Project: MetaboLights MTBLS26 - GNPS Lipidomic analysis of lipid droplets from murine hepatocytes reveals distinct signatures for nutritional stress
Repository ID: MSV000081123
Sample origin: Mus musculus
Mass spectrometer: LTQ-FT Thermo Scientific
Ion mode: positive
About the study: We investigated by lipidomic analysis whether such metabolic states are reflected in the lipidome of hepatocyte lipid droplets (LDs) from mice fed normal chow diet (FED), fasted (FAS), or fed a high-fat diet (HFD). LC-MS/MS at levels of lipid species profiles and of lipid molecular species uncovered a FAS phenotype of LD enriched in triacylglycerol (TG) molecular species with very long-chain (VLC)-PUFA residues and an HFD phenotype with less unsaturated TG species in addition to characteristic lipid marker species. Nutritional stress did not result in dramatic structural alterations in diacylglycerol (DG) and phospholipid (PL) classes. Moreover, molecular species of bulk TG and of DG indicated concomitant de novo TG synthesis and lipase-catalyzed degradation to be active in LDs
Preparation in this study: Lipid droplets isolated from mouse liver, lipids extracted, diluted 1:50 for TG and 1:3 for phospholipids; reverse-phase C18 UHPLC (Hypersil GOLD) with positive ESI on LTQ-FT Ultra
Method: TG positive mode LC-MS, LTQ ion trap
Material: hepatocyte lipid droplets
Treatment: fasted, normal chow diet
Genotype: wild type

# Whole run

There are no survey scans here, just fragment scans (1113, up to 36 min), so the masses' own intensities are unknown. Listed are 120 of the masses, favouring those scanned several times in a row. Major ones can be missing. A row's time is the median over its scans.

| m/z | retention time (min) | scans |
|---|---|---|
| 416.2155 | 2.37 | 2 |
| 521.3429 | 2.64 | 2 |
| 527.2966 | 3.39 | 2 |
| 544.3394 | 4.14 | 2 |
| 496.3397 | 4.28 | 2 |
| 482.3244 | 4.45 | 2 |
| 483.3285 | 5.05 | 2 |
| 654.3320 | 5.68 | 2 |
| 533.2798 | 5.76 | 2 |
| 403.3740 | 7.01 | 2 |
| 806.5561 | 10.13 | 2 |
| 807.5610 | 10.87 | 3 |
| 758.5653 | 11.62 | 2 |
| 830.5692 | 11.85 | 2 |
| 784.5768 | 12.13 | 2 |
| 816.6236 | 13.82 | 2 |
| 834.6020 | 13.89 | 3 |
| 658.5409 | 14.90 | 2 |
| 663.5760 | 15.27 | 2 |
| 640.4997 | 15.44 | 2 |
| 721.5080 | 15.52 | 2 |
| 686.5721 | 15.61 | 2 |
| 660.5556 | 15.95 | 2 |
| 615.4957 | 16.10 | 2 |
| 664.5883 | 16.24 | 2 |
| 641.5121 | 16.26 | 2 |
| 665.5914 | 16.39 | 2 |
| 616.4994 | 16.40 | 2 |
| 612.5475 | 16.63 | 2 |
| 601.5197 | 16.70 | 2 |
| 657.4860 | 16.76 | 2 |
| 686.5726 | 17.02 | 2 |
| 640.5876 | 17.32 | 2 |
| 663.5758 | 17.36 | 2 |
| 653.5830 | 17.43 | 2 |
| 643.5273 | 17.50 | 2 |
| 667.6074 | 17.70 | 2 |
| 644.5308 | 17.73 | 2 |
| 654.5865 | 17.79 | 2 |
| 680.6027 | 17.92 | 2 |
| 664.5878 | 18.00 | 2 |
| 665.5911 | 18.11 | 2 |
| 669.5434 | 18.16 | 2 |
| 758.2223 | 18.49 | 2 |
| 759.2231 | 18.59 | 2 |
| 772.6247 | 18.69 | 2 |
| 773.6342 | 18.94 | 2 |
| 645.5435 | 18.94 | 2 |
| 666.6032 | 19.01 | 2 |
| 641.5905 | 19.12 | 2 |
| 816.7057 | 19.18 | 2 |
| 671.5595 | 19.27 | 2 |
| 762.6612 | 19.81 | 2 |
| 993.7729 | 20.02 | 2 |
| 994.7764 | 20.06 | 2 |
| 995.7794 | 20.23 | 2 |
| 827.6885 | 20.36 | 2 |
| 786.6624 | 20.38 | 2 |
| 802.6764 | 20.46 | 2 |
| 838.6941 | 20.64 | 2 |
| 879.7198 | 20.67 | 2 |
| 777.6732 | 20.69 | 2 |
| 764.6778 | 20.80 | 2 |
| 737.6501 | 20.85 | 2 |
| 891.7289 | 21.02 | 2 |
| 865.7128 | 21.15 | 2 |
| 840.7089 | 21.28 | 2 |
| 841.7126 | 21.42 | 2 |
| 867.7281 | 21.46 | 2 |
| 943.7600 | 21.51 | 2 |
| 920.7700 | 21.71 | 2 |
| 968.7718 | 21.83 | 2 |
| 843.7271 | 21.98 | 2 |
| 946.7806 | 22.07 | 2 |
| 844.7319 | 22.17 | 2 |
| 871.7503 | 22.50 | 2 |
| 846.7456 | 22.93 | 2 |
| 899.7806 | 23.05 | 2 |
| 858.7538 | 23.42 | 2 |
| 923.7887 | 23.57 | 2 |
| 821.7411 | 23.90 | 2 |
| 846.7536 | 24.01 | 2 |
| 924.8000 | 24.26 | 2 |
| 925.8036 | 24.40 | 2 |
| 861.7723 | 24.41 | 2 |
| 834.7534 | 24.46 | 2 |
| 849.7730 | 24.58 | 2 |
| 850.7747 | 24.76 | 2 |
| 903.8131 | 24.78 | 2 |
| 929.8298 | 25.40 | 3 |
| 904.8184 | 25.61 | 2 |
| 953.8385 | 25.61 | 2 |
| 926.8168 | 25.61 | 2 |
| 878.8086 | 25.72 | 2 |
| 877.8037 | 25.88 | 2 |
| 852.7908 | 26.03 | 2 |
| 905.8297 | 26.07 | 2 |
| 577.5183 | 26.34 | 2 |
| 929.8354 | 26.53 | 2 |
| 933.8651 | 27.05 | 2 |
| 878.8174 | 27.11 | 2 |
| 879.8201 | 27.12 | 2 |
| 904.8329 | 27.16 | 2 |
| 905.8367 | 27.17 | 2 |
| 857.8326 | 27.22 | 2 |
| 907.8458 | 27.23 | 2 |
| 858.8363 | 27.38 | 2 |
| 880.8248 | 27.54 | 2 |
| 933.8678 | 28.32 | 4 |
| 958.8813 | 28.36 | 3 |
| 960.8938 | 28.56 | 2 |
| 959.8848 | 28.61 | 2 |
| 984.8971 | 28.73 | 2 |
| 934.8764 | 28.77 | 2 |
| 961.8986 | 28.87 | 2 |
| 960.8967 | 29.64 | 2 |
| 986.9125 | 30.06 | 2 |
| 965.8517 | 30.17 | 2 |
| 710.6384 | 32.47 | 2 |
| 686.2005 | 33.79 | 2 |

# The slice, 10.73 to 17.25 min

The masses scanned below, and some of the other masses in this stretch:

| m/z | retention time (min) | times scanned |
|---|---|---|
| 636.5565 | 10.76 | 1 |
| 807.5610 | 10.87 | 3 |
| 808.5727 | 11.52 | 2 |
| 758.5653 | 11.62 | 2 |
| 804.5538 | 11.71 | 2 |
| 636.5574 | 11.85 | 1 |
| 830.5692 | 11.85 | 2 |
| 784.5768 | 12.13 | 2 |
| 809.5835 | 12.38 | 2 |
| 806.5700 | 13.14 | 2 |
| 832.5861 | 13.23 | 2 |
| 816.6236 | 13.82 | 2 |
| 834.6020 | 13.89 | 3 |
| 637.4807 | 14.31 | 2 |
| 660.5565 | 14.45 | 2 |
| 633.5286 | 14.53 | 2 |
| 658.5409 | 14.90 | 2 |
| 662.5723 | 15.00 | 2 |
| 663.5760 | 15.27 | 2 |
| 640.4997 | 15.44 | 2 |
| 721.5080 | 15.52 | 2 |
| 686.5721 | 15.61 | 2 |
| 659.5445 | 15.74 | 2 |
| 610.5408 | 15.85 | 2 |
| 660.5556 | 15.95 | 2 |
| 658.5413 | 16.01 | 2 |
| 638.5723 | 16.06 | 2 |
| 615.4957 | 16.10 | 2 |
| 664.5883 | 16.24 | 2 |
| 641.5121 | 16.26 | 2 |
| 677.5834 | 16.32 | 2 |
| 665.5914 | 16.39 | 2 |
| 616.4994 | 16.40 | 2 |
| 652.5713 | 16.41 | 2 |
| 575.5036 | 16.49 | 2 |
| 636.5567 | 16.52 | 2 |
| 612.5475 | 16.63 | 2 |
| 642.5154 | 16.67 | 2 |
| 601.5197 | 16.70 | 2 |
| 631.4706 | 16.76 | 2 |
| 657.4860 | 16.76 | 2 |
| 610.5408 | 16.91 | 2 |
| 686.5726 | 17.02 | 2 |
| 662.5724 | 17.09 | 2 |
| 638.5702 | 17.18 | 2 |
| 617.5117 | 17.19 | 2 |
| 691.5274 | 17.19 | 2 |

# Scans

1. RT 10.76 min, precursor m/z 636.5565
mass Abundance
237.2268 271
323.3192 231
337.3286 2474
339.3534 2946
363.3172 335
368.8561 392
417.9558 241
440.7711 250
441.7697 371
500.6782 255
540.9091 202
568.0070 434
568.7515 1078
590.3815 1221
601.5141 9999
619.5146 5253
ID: Best ion formula, uncertain: C39H74NO5+.

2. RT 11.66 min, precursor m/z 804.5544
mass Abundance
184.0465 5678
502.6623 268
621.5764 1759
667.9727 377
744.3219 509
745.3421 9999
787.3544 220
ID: Best ion formula, uncertain: C46H79NO8P+. This scan alone may not settle the call. Some main peaks are unassigned, so the spectrum may be mixed.

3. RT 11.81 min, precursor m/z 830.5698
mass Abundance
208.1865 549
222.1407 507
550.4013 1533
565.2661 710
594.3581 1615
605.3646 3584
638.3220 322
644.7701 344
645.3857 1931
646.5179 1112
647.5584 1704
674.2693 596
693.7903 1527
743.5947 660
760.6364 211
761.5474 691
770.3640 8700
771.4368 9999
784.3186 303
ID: Best ion formula, uncertain: C48H81NO8P+. Some main peaks are unassigned, so the spectrum may be mixed.

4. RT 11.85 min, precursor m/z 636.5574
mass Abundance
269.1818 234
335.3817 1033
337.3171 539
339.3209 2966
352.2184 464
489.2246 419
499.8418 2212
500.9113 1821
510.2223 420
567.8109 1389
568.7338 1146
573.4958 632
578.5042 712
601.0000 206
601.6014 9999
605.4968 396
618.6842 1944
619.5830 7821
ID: Reads as inorganic or metal-containing ion.

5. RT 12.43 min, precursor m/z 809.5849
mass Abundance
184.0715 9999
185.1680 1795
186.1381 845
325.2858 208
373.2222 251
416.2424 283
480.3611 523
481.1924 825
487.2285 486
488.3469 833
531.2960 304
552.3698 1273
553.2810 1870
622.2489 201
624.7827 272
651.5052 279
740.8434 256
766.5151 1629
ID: Best ion formula, uncertain: C45H82N2O8P+.
Annotated peaks:
  184.0715 C5H15NO4P+
  480.3611 C28H51NO3P+
  488.3469 C26H51NO5P+
  552.3698 C27H55NO8P+

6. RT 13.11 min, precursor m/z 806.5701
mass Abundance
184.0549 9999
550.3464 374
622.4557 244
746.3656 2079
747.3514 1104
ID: Best ion formula, uncertain: C46H81NO8P+. This scan alone may not settle the call. Some main peaks are unassigned, so the spectrum may be mixed.

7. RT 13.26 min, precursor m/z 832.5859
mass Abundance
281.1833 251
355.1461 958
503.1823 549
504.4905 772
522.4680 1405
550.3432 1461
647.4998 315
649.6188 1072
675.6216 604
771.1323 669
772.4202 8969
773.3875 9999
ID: Best ion formula, uncertain: C46H84NNaO8P+. Another ion of the same compound would help confirm this. Some main peaks are unassigned, so the spectrum may be mixed.

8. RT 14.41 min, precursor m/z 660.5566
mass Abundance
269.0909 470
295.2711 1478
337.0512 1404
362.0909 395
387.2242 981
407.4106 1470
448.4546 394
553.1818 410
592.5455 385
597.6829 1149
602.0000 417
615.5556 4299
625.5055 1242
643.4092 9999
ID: Best ion formula, uncertain: C41H74NO5+. This scan alone may not settle the call. Some main peaks are unassigned, so the spectrum may be mixed.

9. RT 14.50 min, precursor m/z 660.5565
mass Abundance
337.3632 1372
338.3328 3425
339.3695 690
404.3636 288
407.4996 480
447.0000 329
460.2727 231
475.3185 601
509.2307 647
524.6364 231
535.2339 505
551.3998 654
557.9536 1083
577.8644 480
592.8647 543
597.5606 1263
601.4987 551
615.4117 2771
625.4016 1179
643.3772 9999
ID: Best ion formula, uncertain: C41H74NO5+. This scan alone may not settle the call. Some main peaks are unassigned, so the spectrum may be mixed.

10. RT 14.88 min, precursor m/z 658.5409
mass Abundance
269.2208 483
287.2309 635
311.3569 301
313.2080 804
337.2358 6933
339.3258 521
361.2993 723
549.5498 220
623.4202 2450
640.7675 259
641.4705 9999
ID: Best ion formula, uncertain: C39H73NNaO5+. Another ion of the same compound would help confirm this. Some main peaks are unassigned, so the spectrum may be mixed.

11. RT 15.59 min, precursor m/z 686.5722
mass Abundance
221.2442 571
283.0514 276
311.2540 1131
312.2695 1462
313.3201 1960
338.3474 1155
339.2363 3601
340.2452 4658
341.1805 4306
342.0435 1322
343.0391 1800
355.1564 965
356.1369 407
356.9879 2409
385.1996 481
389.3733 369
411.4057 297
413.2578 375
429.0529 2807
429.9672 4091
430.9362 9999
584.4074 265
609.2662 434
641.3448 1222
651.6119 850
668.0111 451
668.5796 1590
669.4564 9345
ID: Best ion formula, uncertain: C43H76NO5+. Some main peaks are unassigned, so the spectrum may be mixed.

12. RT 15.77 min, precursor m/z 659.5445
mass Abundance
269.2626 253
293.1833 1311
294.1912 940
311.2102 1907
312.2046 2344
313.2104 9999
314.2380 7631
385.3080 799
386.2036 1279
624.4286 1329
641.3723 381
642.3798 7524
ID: Best ion formula, uncertain: C41H72NO5+. What was isolated is the M+1 isotope of that ion.

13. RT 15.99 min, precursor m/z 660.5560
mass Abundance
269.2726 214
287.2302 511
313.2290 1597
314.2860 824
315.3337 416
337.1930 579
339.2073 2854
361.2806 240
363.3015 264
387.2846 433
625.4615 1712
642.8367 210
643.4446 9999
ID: Best ion formula, uncertain: C41H74NO5+. This scan alone may not settle the call. Some main peaks are unassigned, so the spectrum may be mixed.

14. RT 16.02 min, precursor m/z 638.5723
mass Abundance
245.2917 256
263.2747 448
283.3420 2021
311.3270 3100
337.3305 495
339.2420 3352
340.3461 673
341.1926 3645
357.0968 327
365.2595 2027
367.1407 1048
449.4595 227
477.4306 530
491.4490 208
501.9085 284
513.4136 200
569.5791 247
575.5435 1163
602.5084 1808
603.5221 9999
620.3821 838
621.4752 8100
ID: Best ion formula, uncertain: C39H76NO5+. This scan alone may not settle the call.

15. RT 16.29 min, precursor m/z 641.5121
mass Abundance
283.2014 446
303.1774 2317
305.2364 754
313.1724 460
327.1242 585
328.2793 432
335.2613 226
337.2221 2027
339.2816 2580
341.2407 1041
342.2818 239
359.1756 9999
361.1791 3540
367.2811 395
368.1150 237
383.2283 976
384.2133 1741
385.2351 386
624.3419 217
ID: Best ion formula, uncertain: C39H70NaO5+. Another ion of the same compound would help confirm this. Some main peaks are unassigned, so the spectrum may be mixed.

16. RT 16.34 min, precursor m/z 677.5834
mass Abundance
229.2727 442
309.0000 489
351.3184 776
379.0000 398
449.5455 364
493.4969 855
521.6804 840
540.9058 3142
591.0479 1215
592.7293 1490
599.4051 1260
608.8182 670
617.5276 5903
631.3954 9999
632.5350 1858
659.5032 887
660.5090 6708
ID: Best ion formula, uncertain: C41H77N2O5+. Another ion of the same compound would help confirm this. Some main peaks are unassigned, so the spectrum may be mixed.

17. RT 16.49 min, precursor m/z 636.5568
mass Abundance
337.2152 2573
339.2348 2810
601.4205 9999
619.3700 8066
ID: Best ion formula, uncertain: C39H74NO5+. This scan alone may not settle the call. Some main peaks are unassigned, so the spectrum may be mixed.

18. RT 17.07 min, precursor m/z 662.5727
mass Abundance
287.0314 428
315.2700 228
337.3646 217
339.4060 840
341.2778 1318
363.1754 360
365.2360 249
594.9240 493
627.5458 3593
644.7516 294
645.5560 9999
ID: Best ion formula, uncertain: C41H76NO5+.

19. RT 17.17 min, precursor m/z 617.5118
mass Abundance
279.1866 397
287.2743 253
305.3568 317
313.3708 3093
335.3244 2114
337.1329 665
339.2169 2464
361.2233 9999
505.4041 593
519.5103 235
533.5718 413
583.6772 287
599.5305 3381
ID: Best ion formula, uncertain: C37H70NaO5+. Another ion of the same compound would help confirm this. Some main peaks are unassigned, so the spectrum may be mixed.

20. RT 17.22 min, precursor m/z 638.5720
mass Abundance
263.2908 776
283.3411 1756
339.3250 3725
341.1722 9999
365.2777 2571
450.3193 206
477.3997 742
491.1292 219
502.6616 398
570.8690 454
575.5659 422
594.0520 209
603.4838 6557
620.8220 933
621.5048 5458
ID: Best ion formula, uncertain: C39H76NO5+. This scan alone may not settle the call. Some main peaks are unassigned, so the spectrum may be mixed.

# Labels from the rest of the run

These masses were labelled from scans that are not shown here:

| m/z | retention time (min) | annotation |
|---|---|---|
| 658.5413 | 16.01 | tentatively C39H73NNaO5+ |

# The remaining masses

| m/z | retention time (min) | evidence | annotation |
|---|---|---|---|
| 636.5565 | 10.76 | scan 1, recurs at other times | tentatively C39H74NO5+ (perhaps background, or a peak's tail) |
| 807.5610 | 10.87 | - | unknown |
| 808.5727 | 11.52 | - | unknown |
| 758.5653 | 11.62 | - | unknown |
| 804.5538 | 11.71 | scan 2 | tentatively C46H79NO8P+ (the spectrum may be mixed) |
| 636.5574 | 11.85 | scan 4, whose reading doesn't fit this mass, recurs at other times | unknown (perhaps background, or a peak's tail) |
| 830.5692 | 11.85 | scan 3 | tentatively C48H81NO8P+ (the spectrum may be mixed) |
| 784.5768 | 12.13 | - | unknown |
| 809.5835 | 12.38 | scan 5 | tentatively C45H82N2O8P+ |
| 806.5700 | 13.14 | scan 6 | tentatively C46H81NO8P+ (the spectrum may be mixed) |
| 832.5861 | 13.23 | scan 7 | tentatively C46H84NNaO8P+ (the spectrum may be mixed) |
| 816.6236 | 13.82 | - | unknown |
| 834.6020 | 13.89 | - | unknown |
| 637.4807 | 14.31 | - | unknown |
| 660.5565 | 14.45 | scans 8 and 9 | tentatively C41H74NO5+ (the spectrum may be mixed) |
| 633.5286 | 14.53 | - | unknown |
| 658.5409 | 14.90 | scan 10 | tentatively C39H73NNaO5+ (the spectrum may be mixed) |
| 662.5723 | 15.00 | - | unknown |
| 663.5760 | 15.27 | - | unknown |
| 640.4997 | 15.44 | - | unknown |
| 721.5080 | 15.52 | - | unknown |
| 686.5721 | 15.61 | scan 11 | tentatively C43H76NO5+ (the spectrum may be mixed) |
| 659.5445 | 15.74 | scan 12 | perhaps an isotope peak of C41H72NO5+ |
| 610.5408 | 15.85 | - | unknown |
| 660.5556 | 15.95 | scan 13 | tentatively C41H74NO5+ (the spectrum may be mixed) |
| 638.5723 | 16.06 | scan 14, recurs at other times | tentatively C39H76NO5+ (perhaps background, or a peak's tail) |
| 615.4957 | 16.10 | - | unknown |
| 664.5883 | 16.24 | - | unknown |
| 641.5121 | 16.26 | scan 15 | tentatively C39H70NaO5+ (the spectrum may be mixed) |
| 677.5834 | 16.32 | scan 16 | tentatively C41H77N2O5+ (the spectrum may be mixed) |
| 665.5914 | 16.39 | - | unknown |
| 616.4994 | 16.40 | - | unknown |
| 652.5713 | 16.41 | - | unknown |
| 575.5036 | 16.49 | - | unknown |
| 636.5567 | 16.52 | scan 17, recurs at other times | tentatively C39H74NO5+ (the spectrum may be mixed) (perhaps background, or a peak's tail) |
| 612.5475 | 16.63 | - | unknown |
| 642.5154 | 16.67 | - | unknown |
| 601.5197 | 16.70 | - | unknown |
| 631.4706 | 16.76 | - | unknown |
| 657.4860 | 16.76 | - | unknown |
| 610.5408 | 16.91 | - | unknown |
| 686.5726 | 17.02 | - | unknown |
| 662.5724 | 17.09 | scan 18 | tentatively C41H76NO5+ |
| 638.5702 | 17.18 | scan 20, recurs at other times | tentatively C39H76NO5+ (the spectrum may be mixed) (perhaps background, or a peak's tail) |
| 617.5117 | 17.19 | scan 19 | tentatively C37H70NaO5+ (the spectrum may be mixed) |
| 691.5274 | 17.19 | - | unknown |